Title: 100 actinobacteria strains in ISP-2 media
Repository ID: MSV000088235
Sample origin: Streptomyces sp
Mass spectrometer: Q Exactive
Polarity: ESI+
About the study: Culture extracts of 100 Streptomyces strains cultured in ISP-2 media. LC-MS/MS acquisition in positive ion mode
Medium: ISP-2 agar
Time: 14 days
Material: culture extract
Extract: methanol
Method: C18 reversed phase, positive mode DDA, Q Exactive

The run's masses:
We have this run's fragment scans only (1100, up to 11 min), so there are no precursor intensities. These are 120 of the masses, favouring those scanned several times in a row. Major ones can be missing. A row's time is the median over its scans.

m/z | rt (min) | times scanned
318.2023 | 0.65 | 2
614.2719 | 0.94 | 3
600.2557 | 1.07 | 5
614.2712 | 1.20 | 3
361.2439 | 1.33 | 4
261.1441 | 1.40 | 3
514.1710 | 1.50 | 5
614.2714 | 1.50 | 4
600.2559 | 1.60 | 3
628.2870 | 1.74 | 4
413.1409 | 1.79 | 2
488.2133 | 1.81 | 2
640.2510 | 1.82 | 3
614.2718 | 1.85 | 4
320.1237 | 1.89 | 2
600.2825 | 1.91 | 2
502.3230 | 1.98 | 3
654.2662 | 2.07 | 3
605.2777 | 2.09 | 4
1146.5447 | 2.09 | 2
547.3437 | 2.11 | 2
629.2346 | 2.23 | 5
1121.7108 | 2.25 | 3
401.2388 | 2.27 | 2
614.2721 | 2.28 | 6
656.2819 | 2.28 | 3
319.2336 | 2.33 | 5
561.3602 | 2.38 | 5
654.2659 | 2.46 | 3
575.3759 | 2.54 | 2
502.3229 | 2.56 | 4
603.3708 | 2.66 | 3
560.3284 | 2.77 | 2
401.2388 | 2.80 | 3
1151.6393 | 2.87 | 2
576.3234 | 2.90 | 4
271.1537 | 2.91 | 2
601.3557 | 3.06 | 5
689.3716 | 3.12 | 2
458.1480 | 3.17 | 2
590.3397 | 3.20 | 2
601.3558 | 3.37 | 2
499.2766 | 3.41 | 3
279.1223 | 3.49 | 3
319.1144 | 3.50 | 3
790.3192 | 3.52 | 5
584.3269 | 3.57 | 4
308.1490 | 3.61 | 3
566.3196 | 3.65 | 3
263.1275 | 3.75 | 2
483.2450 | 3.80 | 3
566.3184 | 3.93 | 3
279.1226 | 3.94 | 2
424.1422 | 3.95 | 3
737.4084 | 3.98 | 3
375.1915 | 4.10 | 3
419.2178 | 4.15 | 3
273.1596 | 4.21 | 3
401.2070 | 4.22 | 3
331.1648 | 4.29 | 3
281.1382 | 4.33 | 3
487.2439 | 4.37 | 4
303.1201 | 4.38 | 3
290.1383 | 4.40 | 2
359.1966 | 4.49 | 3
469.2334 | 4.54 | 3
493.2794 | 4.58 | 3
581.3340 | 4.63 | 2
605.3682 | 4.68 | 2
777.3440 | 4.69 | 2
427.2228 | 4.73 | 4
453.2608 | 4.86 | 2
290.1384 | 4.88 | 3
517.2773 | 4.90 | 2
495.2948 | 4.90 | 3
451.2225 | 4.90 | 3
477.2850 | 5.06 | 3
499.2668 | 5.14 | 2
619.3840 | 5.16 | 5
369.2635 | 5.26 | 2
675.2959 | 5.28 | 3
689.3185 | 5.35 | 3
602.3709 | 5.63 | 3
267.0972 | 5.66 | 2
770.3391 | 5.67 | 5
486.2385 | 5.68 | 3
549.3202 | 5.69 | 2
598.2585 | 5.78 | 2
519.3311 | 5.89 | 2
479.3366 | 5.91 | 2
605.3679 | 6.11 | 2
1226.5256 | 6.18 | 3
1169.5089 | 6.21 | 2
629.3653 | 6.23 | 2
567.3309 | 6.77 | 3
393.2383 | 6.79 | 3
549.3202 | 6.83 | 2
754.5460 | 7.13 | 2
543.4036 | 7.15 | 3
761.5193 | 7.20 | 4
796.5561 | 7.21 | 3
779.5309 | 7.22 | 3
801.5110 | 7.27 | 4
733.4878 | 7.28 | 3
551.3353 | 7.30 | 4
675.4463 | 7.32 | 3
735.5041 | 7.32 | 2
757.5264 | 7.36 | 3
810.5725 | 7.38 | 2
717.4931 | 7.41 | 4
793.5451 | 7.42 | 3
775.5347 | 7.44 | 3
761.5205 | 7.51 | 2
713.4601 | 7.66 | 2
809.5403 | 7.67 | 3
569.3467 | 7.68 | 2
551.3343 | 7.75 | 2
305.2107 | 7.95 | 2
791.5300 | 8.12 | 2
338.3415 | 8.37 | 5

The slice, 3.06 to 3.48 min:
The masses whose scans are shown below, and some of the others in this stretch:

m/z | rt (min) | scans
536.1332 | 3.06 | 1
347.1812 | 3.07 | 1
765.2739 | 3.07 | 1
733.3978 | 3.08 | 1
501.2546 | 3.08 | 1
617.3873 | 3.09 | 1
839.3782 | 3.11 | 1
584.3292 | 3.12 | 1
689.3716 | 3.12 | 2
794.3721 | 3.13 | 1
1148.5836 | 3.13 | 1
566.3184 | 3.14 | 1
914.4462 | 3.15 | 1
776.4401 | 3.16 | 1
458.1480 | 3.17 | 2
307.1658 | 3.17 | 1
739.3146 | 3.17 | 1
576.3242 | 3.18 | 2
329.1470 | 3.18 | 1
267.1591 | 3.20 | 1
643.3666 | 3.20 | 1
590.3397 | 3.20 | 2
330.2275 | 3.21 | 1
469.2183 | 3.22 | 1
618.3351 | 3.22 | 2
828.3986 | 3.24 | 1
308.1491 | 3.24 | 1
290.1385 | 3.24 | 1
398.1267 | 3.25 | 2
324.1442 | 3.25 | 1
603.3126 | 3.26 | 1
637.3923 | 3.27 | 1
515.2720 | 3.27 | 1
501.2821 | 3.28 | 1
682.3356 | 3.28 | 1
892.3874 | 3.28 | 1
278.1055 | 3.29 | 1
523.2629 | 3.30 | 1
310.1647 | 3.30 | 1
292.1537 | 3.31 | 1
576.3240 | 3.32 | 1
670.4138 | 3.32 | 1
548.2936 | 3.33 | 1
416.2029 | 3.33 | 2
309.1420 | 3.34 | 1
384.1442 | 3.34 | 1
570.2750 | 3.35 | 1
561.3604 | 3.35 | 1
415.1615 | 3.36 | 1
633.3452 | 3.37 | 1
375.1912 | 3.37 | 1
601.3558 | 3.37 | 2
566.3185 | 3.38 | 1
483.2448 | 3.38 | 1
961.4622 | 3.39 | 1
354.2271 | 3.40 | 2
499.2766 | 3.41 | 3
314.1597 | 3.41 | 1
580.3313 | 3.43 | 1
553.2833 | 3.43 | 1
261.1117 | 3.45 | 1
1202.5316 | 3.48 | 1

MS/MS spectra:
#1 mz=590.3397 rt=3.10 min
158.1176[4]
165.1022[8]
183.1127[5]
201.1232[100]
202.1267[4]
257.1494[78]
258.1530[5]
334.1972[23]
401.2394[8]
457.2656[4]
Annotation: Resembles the [M+H]+ spectrum of MFO-1 (CC(=O)N(O)CCCCCN=C(O)CCC(=O)N(O)CCCCCN=C(O)CCC(=O)N(O)CCCCC(=O)O, m/z 576.3239); the precursor differs by +CH2. Formula C26H47N5O10, [M+H]+. The link is tentative.
Fragment ions: 457.2656 C21H37N4O7+ (loss of C5H11NO3); 334.1972 C14H28N3O6+; 257.1494 C12H21N2O4+; 201.1232 C9H17N2O3+; 183.1127 C9H15N2O2+; 165.1022 C9H13N2O+; 158.1176 C8H16NO2+

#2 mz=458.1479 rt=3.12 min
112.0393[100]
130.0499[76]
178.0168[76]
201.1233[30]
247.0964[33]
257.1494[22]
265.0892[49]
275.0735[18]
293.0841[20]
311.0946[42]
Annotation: Fragments with one fitting formula: 130.0499 C5H8NO3+, 112.0393 C5H6NO2+.

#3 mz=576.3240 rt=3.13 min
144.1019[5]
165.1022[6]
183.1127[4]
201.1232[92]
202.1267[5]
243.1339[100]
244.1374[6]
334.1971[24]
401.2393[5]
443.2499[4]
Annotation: MFO-1, C25H45N5O10, [M+H]+, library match (level 2). SMILES CC(=O)N(O)CCCCCN=C(O)CCC(=O)N(O)CCCCCN=C(O)CCC(=O)N(O)CCCCC(=O)O.
Fragment ions: 443.2499 C20H35N4O7+ (loss of C5H11NO3); 334.1971 C14H28N3O6+; 243.1339 C11H19N2O4+; 201.1232 C9H17N2O3+; 183.1127 C9H15N2O2+; 165.1022 C9H13N2O+; 144.1019 C7H14NO2+

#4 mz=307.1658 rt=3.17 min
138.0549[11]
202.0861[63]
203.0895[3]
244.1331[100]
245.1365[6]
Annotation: Tentative composition C16H23N2O4+.
Fragment ions: 244.1331 C15H18NO2+ (loss of CH5NO2); 202.0861 C12H12NO2+ (loss of C4H11NO2); 138.0549 C7H8NO2+ (loss of C9H15NO2)

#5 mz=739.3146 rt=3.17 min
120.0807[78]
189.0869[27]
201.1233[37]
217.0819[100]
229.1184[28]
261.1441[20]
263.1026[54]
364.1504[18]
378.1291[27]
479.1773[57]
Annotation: Likely formula C32H46N6O14 ([M+H]+, ion C32H47N6O14+). Class: Polypeptides.
Fragment ions: 378.1291 C17H20N3O7+; 364.1504 C17H22N3O6+; 263.1026 C13H15N2O4+; 261.1441 C11H21N2O5+; 229.1184 C10H17N2O4+; 217.0819 C8H13N2O5+; 201.1233 C9H17N2O3+; 189.0869 C7H13N2O4+; 120.0807 C8H10N+

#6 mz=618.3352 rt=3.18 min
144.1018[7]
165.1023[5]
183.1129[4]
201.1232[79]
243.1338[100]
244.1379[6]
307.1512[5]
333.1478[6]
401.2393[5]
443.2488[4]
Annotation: Formula only (level 4): C27H47N5O11, [M+H]+.
Fragment ions: 333.1478 C22H21O3+; 243.1338 C11H19N2O4+; 201.1232 C9H17N2O3+; 183.1129 C9H15N2O2+; 165.1023 C9H13N2O+; 144.1018 C7H14NO2+

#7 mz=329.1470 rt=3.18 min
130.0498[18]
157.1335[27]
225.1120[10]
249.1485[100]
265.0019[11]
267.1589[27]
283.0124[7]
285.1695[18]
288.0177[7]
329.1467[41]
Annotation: Fragments with one fitting formula: 157.1335 C8H17N2O+, 130.0498 C5H8NO3+.

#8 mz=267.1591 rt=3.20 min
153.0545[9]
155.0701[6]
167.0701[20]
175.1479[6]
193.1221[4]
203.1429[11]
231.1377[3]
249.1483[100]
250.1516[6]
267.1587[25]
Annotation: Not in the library, but it fragments like 9a-hydroxy-3,4a,5-trimethyl-5,6,7,8,8a,9-hexahydro-4H-benzo[f][1]benzofuran-2-one (CC1=C2CC3(C)C(C)CCCC3CC2(O)OC1=O) offset by +15.9949 = +O. That gives C15H22O4 ([M+H]+). The scaffold is a hypothesis.
Fragment ions: 267.1587 C15H23O4+ precursor; 249.1483 C15H21O3+ (loss of H2O); 231.1377 C15H19O2+ (loss of 2 H2O); 203.1429 C14H19O+ (loss of CH2O2 + H2O); 167.0701 C9H11O3+ (loss of C6H12O); 155.0701 C8H11O3+ (loss of C7H12O); 153.0545 C8H9O3+ (loss of C7H14O)

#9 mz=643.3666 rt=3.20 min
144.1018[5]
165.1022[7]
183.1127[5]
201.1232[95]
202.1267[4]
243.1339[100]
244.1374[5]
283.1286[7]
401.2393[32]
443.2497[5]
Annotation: Tentative composition C29H51N6O10+. This ion alone may not settle the call.
Fragment ions: 443.2497 C20H35N4O7+; 283.1286 C13H19N2O5+; 243.1339 C11H19N2O4+; 201.1232 C9H17N2O3+; 183.1127 C9H15N2O2+; 165.1022 C9H13N2O+; 144.1018 C7H14NO2+

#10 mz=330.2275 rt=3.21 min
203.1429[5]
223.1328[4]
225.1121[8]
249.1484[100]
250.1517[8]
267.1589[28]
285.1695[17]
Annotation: Likely formula C17H28O5 ([M+NH4]+, ion C17H32NO5+).
Fragment ions: 285.1695 C15H25O5+ (loss of C2H7N); 267.1589 C15H23O4+; 249.1484 C15H21O3+; 203.1429 C14H19O+

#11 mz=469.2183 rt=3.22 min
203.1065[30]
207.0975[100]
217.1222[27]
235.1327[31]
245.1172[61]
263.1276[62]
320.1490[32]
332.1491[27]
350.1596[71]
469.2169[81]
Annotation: Tentative composition C22H33N2O9+.
Fragment ions: 469.2169 C22H33N2O9+ precursor; 350.1596 C18H24NO6+ (loss of C4H9NO3); 332.1491 C18H22NO5+ (loss of C4H11NO4); 320.1490 C17H22NO5+ (loss of C5H11NO4); 263.1276 C15H19O4+; 245.1172 C15H17O3+; 235.1327 C14H19O3+; 217.1222 C14H17O2+; 207.0975 C7H15N2O5+; 203.1065 C13H15O2+

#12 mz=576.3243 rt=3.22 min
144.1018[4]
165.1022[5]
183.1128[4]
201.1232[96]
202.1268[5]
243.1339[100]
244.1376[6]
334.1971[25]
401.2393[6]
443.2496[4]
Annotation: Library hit: MFO-1; C25H45N5O10; [M+H]+; CC(=O)N(O)CCCCCN=C(O)CCC(=O)N(O)CCCCCN=C(O)CCC(=O)N(O)CCCCC(=O)O. (Lipids and lipid-like molecules / Fatty Acyls).
Fragment ions: 443.2496 C20H35N4O7+ (loss of C5H11NO3); 334.1971 C14H28N3O6+; 243.1339 C11H19N2O4+; 201.1232 C9H17N2O3+; 183.1128 C9H15N2O2+; 165.1022 C9H13N2O+; 144.1018 C7H14NO2+

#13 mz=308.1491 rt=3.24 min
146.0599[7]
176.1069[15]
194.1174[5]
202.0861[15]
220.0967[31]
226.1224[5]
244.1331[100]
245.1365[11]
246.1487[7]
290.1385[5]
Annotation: Likely formula C16H21NO5 ([M+H]+, ion C16H22NO5+).
Fragment ions: 290.1385 C16H20NO4+ (loss of H2O); 246.1487 C15H20NO2+ (loss of CH2O3); 244.1331 C15H18NO2+ (loss of CH2O2 + H2O); 226.1224 C15H16NO+; 220.0967 C12H14NO3+ (loss of C4H8O2); 202.0861 C12H12NO2+ (loss of C4H10O3); 194.1174 C11H16NO2+ (loss of C5H6O3); 176.1069 C11H14NO+ (loss of C5H8O4); 146.0599 C9H8NO+ (loss of C7H14O4)

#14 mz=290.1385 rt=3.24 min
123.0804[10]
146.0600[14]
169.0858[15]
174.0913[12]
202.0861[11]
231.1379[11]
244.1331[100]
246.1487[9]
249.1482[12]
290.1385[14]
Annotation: Comes out with scan 13, and the two masses fit one molecule, C16H21NO5, as [M+H]+ there and [M+H-H2O]+ here. The ion is then C16H20NO4+.
Fragment ions: 290.1385 C16H20NO4+ precursor; 246.1487 C15H20NO2+ (loss of CO2); 244.1331 C15H18NO2+ (loss of CH2O2); 231.1379 C15H19O2+ (loss of CHNO2); 202.0861 C12H12NO2+ (loss of C4H8O2); 174.0913 C11H12NO+ (loss of C5H8O3); 169.0858 C9H13O3+ (loss of C7H7NO); 146.0600 C9H8NO+ (loss of C7H12O3)

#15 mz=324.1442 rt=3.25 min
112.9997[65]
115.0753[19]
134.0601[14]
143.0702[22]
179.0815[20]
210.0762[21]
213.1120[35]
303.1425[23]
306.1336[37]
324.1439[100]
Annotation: Likely formula C16H21NO6 ([M+H]+, ion C16H22NO6+). This scan alone may not settle the call.
Fragment ions: 324.1439 C16H22NO6+ precursor; 306.1336 C16H20NO5+ (loss of H2O); 213.1120 C11H17O4+ (loss of C5H5NO2); 210.0762 C10H12NO4+ (loss of C6H10O2); 143.0702 C7H11O3+ (loss of C9H11NO3); 134.0601 C8H8NO+ (loss of C8H14O5); 115.0753 C6H11O2+

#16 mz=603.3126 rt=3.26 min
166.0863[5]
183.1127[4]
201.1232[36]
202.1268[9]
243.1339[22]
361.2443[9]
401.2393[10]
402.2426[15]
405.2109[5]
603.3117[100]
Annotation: Tentative composition C29H43N6O8+.
Fragment ions: 603.3117 C29H43N6O8+ precursor; 405.2109 C17H31N3O8+•; 401.2393 C18H33N4O6+; 361.2443 C16H33N4O5+; 243.1339 C11H19N2O4+; 201.1232 C9H17N2O3+; 183.1127 C9H15N2O2+; 166.0863 C9H12NO2+

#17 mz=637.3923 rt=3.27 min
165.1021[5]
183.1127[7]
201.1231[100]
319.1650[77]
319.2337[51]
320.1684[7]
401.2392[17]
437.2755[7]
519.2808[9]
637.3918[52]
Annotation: Tentatively legonoxamine A, NCCCCCN(O)C(=O)CCC(=O)NCCCCCN(O)C(=O)CCC(=O)NCCCCCN(O)C(=O)Cc1ccccc1 (C31H52N6O8, [M+H]+). Class: Benzene and substituted derivatives.
Possible structures for C31H52N6O8 [M+H]+ (probability): legonoxamine A, NCCCCCN(O)C(=O)CCC(=O)NCCCCCN(O)C(=O)CCC(=O)NCCCCCN(O)C(=O)Cc1ccccc1 56%; none of these 44%
Fragment ions: 637.3918 C31H53N6O8+ precursor; 519.2808 C26H39N4O7+ (loss of C5H14N2O); 437.2755 C22H37N4O5+; 401.2392 C18H33N4O6+; 319.2337 C14H31N4O4+; 201.1231 C9H17N2O3+; 183.1127 C9H15N2O2+; 165.1021 C9H13N2O+

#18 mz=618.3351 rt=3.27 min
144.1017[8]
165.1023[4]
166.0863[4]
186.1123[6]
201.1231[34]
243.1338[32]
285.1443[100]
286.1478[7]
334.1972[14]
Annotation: Fragments with one fitting formula: 144.1017 C7H14NO2+. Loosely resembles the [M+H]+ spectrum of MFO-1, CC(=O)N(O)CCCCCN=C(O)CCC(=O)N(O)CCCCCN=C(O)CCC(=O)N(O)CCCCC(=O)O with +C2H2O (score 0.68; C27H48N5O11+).

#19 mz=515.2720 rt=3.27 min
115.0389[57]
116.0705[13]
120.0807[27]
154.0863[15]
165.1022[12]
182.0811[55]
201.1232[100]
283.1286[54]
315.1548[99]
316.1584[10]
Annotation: Fragments with one fitting formula: 165.1022 C9H13N2O+, 154.0863 C8H12NO2+, 120.0807 C8H10N+, 116.0705 C5H10NO2+, 115.0389 C5H7O3+. Tentative formulas, best first: C26H40N2NaO7+, score 0.11.

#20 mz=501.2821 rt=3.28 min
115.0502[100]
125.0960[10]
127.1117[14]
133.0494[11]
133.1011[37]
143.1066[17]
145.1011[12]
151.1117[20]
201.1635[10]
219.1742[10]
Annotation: Fragments with one fitting formula: 151.1117 C10H15O+, 145.1011 C11H13+, 143.1066 C8H15O2+, 133.1011 C10H13+, 133.0494 C5H9O4+, 127.1117 C8H15O+, 125.0960 C8H13O+, 115.0502 C4H7N2O2+. Tentative formulas, best first: C25H37N6O5+, score 0.08.

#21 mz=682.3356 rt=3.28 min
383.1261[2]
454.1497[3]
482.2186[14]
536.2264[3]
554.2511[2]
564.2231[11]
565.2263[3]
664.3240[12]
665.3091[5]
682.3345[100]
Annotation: Formula only (level 4): C34H44FN7O7, [M+H]+.
Fragment ions: 682.3345 C34H45FN7O7+ precursor; 665.3091 C34H42FN6O7+ (loss of NH3); 664.3240 C34H43FN7O6+ (loss of H2O); 564.2231 C29H31FN5O6+ (loss of C5H14N2O); 554.2511 C27H33FN7O5+ (loss of C7H12O2); 454.1497 C22H22N4O7+•

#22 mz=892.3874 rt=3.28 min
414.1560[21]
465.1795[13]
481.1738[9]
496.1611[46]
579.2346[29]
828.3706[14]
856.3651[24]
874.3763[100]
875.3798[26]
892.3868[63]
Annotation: Precursor loses H2O to 874.3763, 2 H2O to 856.3651, CH2O2 + H2O to 828.3706.

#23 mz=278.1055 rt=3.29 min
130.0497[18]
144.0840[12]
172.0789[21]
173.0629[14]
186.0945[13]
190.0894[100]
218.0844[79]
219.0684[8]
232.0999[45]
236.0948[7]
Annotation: Likely formula C11H19NO5S ([M+H]+, ion C11H20NO5S+). Class: Carboxylic acids and derivatives.
Possible structures for C11H19NO5S [M+H]+ (probability): CCCCC(SCC(NC(C)=O)C(=O)O)C(=O)O (in silico) 9%; 6-(2-acetamido-2-carboxyethyl)sulfanylhexanoic acid, CC(=O)NC(CSCCCCCC(=O)O)C(=O)O 4%; none of these 87%
Fragment ions: 236.0948 C9H18NO4S+ (loss of C2H2O); 232.0999 C10H18NO3S+ (loss of CH2O2); 219.0684 C9H15O4S+ (loss of C2H5NO); 218.0844 C9H16NO3S+ (loss of C2H4O2); 190.0894 C8H16NO2S+ (loss of C3H4O3); 186.0945 C9H16NOS+ (loss of C2H4O4); 173.0629 C8H13O2S+ (loss of C3H7NO3); 172.0789 C8H14NOS+ (loss of C3H6O4); 144.0840 C7H14NS+ (loss of C4H6O5); 130.0497 C5H8NO3+ (loss of C6H12O2S)

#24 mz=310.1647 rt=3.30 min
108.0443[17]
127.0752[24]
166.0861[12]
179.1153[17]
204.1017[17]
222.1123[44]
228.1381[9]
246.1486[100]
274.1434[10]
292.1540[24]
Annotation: The ion is C16H24NO5+.
Fragment ions: 292.1540 C16H22NO4+ (loss of H2O); 274.1434 C16H20NO3+ (loss of 2 H2O); 246.1486 C15H20NO2+ (loss of CH2O2 + H2O); 228.1381 C15H18NO+; 222.1123 C12H16NO3+ (loss of C4H8O2); 204.1017 C12H14NO2+ (loss of C4H10O3); 166.0861 C9H12NO2+ (loss of C7H12O3); 127.0752 C7H11O2+ (loss of C9H13NO3); 108.0443 C6H6NO+

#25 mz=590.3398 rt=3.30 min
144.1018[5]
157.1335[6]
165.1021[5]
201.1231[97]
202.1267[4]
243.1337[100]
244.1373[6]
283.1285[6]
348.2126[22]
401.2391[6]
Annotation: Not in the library, but it fragments like MFO-1 (CC(=O)N(O)CCCCCN=C(O)CCC(=O)N(O)CCCCCN=C(O)CCC(=O)N(O)CCCCC(=O)O) offset by +14.0157 = +CH2. Ion C26H48N5O10+, neutral C26H47N5O10. The link is tentative.
Fragment ions: 348.2126 C15H30N3O6+; 283.1285 C13H19N2O5+; 243.1337 C11H19N2O4+; 201.1231 C9H17N2O3+; 165.1021 C9H13N2O+; 144.1018 C7H14NO2+

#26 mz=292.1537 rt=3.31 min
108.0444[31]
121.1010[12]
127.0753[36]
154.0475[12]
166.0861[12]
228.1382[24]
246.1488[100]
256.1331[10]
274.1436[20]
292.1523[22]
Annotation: The ion is C16H22NO4+.
Fragment ions: 292.1523 C16H22NO4+ precursor; 274.1436 C16H20NO3+ (loss of H2O); 256.1331 C16H18NO2+ (loss of 2 H2O); 246.1488 C15H20NO2+ (loss of CH2O2); 228.1382 C15H18NO+ (loss of CH2O2 + H2O); 166.0861 C9H12NO2+ (loss of C7H10O2); 127.0753 C7H11O2+ (loss of C9H11NO2); 121.1010 C9H13+ (loss of C7H9NO4); 108.0444 C6H6NO+ (loss of C10H16O3)

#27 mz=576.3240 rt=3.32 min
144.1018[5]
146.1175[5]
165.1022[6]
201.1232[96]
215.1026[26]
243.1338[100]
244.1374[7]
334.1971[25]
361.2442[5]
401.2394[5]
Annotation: Putatively MFO-1 (C25H45N5O10, [M+H]+): C(=O)(CCC(O)=NCCCCCN(O)C(=O)CCC(O)=NCCCCCN(O)C(C)=O)N(O)CCCCC(=O)O.
Fragment ions: 361.2442 C16H33N4O5+; 334.1971 C14H28N3O6+; 243.1338 C11H19N2O4+; 201.1232 C9H17N2O3+; 165.1022 C9H13N2O+; 144.1018 C7H14NO2+

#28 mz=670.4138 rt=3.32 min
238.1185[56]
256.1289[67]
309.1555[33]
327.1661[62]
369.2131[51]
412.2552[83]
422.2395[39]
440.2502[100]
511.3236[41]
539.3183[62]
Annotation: Tentative composition C31H56N7O9+.
Fragment ions: 539.3183 C25H43N6O7+ (loss of C6H13NO2); 511.3236 C24H43N6O6+ (loss of C7H13NO3); 440.2502 C20H34N5O6+; 369.2131 C17H29N4O5+; 327.1661 C14H23N4O5+; 309.1555 C14H21N4O4+; 256.1289 C11H18N3O4+; 238.1185 C11H16N3O3+

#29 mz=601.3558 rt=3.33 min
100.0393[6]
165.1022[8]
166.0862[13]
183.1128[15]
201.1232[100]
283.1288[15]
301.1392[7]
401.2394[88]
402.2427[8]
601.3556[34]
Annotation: C27H48N6O9, seen as [M+H]+. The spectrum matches deferrioxamine E, O=C1CCC(=O)N(O)CCCCCNC(=O)CCC(=O)N(O)CCCCCNC(=O)CCC(=O)N(O)CCCCCN1 (MSI level 2). Belongs to Phenylpropanoids and polyketides > Macrolactams.
Fragment ions: 601.3556 C27H49N6O9+ precursor; 401.2394 C18H33N4O6+; 301.1392 C13H21N2O6+; 283.1288 C13H19N2O5+; 201.1232 C9H17N2O3+; 183.1128 C9H15N2O2+; 166.0862 C9H12NO2+; 165.1022 C9H13N2O+; 100.0393 C4H6NO2+

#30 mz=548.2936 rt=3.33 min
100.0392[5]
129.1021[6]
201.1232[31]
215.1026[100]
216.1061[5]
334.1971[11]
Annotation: Fragments with one fitting formula: 129.1021 C6H13N2O+. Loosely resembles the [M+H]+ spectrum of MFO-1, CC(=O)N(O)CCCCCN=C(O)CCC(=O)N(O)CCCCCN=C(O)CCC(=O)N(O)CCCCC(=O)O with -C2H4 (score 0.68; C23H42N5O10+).

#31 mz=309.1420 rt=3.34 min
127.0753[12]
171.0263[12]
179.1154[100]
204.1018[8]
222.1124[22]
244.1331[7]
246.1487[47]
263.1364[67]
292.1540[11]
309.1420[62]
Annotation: Tentative composition C13H22N2NaO5+.
Fragment ions: 309.1420 C13H22N2NaO5+ precursor; 263.1364 C12H20N2NaO3+ (loss of CH2O2); 222.1124 C12H16NO3+; 204.1018 C12H14NO2+; 179.1154 C8H16N2NaO+ (loss of C5H6O4); 171.0263 C5H8NaO5+ (loss of C8H14N2); 127.0753 C7H11O2+ (loss of C6H11N2NaO3)

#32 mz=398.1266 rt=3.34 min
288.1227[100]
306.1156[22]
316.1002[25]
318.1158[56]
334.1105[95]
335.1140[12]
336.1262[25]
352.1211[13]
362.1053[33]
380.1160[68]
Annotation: Tentative composition C18H24NO7S+.
Fragment ions: 380.1160 C18H22NO6S+ (loss of H2O); 362.1053 C18H20NO5S+ (loss of 2 H2O); 352.1211 C17H22NO5S+ (loss of CH2O2); 336.1262 C17H22NO4S+ (loss of CH2O3); 334.1105 C17H20NO4S+ (loss of CH2O2 + H2O); 318.1158 C17H20NO3S+ (loss of CH4O4); 316.1002 C17H18NO3S+; 306.1156 C16H20NO3S+ (loss of C2H4O4); 288.1227 C16H18NO4+ (loss of C2H6O3S)

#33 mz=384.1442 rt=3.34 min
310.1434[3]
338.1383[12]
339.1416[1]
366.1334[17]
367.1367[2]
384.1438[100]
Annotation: The ion is C21H22NO6+.
Fragment ions: 384.1438 C21H22NO6+ precursor; 366.1334 C21H20NO5+ (loss of H2O); 338.1383 C20H20NO4+ (loss of CH2O2); 310.1434 C19H20NO3+ (loss of C2H2O3)

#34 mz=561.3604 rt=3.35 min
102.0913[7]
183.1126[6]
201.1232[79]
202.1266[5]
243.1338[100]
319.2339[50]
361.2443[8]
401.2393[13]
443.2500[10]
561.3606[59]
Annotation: [M+H]+, C25H48N6O8, C(CCCCNC(=O)CCC(=O)N(O)CCCCCN)N(O)C(=O)CCC(=O)NCCCCCN(O)C(C)=O, deferoxamine [level 2]. Belongs to Organic acids and derivatives / Carboxylic acids and derivatives.
Fragment ions: 561.3606 C25H49N6O8+ precursor; 443.2500 C20H35N4O7+ (loss of C5H14N2O); 401.2393 C18H33N4O6+ (loss of C7H16N2O2); 361.2443 C16H33N4O5+; 319.2339 C14H31N4O4+; 243.1338 C11H19N2O4+; 201.1232 C9H17N2O3+; 183.1126 C9H15N2O2+; 102.0913 C5H12NO+

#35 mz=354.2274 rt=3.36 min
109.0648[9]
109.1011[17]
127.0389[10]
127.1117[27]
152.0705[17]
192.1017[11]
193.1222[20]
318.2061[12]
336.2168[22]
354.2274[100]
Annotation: The ion is C19H32NO5+.
Fragment ions: 354.2274 C19H32NO5+ precursor; 336.2168 C19H30NO4+ (loss of H2O); 318.2061 C19H28NO3+ (loss of 2 H2O); 193.1222 C12H17O2+ (loss of C7H15NO3); 192.1017 C11H14NO2+ (loss of C8H18O3); 152.0705 C8H10NO2+; 127.1117 C8H15O+; 127.0389 C6H7O3+; 109.1011 C8H13+; 109.0648 C7H9O+

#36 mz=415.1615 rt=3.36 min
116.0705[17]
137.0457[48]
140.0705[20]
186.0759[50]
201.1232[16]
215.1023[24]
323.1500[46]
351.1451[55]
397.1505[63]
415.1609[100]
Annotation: Precursor loses H2O to 397.1505, CH2O2 + H2O to 351.1451. Tentative formulas, best first: C20H23N4O6+, score 0.55. If right, neutral C20H22N4O6, [M+H]+. Assuming C20H23N4O6+: fragments: 397.1505 C20H21N4O5+, 351.1451 C19H19N4O3+, 215.1023 C9H15N2O4+, 201.1232 C9H17N2O3+, 186.0759 C8H12NO4+, 140.0705 C7H10NO2+, 137.0457 C5H5N4O+, 116.0705 C5H10NO2+.

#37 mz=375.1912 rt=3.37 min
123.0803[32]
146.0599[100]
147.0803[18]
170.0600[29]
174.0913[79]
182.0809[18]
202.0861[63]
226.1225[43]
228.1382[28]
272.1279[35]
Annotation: Likely formula C20H26N2O5 ([M+H]+, ion C20H27N2O5+).
Fragment ions: 272.1279 C16H18NO3+ (loss of C4H9NO2); 228.1382 C15H18NO+ (loss of C5H9NO4); 226.1225 C15H16NO+ (loss of C5H11NO4); 202.0861 C12H12NO2+ (loss of C8H15NO3); 182.0809 C9H12NO3+ (loss of C11H15NO2); 174.0913 C11H12NO+; 170.0600 C11H8NO+; 147.0803 C10H11O+; 146.0599 C9H8NO+

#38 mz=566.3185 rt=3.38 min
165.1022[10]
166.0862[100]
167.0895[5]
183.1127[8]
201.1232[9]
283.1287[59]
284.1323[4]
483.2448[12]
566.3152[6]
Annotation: Tentative composition C27H44N5O8+. This ion alone may not settle the call.
Fragment ions: 566.3152 C27H44N5O8+ precursor; 483.2448 C22H35N4O8+ (loss of C5H9N); 283.1287 C13H19N2O5+; 201.1232 C9H17N2O3+; 183.1127 C9H15N2O2+; 166.0862 C9H12NO2+; 165.1022 C9H13N2O+

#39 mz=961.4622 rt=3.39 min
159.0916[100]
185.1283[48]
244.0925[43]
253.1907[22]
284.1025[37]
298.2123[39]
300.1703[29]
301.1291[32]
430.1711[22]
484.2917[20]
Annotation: Fragments with one fitting formula: 159.0916 C10H11N2+.

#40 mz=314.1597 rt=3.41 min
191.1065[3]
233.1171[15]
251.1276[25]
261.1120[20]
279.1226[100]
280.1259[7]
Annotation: Tentative composition C15H24NO6+.
Fragment ions: 279.1226 C15H19O5+ (loss of H2O + NH3); 261.1120 C15H17O4+ (loss of 2 H2O + NH3); 251.1276 C14H19O4+ (loss of CH5NO2); 233.1171 C14H17O3+

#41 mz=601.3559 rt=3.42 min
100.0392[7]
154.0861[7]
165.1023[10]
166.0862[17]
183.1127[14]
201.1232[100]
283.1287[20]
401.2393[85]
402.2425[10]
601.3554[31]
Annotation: deferrioxamine E, C27H48N6O9, [M+H]+, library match (level 2). SMILES C1CC(=O)N(O)CCCCCNC(=O)CCC(=O)N(O)CCCCCNC(=O)CCC(=O)N(O)CCCCCNC1=O. Compound class: Phenylpropanoids and polyketides / Macrolactams.
Fragment ions: 601.3554 C27H49N6O9+ precursor; 401.2393 C18H33N4O6+; 283.1287 C13H19N2O5+; 201.1232 C9H17N2O3+; 183.1127 C9H15N2O2+; 166.0862 C9H12NO2+; 165.1023 C9H13N2O+; 154.0861 C8H12NO2+; 100.0392 C4H6NO2+

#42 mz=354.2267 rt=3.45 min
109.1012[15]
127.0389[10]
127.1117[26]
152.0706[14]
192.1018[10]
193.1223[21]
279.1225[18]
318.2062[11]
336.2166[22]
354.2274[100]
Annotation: The ion is C19H32NO5+.
Fragment ions: 354.2274 C19H32NO5+ precursor; 336.2166 C19H30NO4+ (loss of H2O); 318.2062 C19H28NO3+ (loss of 2 H2O); 193.1223 C12H17O2+ (loss of C7H15NO3); 192.1018 C11H14NO2+ (loss of C8H18O3); 152.0706 C8H10NO2+; 127.1117 C8H15O+; 127.0389 C6H7O3+; 109.1012 C8H13+

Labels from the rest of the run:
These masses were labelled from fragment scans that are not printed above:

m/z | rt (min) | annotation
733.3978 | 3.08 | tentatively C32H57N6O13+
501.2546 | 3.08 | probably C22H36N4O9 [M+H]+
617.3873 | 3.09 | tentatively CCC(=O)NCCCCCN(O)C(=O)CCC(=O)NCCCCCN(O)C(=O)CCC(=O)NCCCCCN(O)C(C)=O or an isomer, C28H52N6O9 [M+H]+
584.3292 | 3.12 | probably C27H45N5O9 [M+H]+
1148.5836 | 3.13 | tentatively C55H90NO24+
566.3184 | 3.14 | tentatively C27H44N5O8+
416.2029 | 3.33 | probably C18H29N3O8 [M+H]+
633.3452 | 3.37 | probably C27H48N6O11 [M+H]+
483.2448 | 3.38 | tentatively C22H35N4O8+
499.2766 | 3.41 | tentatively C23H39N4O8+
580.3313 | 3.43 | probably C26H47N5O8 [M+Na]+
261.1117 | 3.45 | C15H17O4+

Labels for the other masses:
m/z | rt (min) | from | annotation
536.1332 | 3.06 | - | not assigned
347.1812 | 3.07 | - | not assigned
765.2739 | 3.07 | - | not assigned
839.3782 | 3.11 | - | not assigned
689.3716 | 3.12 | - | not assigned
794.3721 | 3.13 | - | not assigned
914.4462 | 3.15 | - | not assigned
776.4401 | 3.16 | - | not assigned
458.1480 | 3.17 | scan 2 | not assigned
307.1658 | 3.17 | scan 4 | tentatively C16H23N2O4+
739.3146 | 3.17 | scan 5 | probably C32H46N6O14 [M+H]+
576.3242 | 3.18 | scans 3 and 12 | putatively MFO-1, C25H45N5O10 [M+H]+
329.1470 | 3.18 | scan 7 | not assigned
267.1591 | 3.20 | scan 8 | probably C15H22O4 [M+H]+
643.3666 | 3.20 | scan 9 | tentatively C29H51N6O10+
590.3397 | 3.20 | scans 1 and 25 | probably C26H47N5O10 [M+H]+
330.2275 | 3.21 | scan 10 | probably C17H28O5 [M+NH4]+
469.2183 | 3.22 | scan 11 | tentatively C22H33N2O9+
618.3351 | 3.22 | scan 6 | probably C27H47N5O11 [M+H]+
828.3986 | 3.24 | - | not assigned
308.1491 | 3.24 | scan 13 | probably C16H21NO5 [M+H]+
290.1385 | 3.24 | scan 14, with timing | probably [M+H-H2O]+ of the molecule that gives 308.1491 (C16H21NO5)
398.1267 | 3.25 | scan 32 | tentatively C18H24NO7S+
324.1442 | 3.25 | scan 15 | probably C16H21NO6 [M+H]+
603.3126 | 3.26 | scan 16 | tentatively C29H43N6O8+
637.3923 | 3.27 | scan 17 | tentatively legonoxamine A, C31H52N6O8 [M+H]+
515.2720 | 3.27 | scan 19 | not assigned
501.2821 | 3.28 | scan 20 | not assigned
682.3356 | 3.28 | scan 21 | probably C34H44FN7O7 [M+H]+
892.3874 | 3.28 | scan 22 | not assigned
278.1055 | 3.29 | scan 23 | probably C11H19NO5S [M+H]+
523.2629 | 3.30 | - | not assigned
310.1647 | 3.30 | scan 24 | C16H24NO5+
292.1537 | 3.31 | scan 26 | C16H22NO4+
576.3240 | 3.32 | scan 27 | putatively MFO-1, C25H45N5O10 [M+H]+
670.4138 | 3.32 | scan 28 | tentatively C31H56N7O9+
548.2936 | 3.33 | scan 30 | not assigned
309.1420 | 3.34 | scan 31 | tentatively C13H22N2NaO5+
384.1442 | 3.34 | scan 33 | C21H22NO6+
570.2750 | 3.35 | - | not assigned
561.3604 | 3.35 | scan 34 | putatively deferoxamine, C25H48N6O8 [M+H]+
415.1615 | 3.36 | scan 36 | not assigned
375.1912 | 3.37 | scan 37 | probably C20H26N2O5 [M+H]+
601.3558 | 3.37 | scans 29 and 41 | putatively deferrioxamine E, C27H48N6O9 [M+H]+
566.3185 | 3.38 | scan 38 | tentatively C27H44N5O8+
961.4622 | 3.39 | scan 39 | not assigned
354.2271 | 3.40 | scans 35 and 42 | C19H32NO5+
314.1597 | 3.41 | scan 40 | tentatively C15H24NO6+
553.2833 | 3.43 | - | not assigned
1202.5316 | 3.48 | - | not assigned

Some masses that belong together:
- At 3.24 min, 2 masses probably come from one molecule, C16H21NO5: 308.1491 [M+H]+ and 290.1385 [M+H-H2O]+.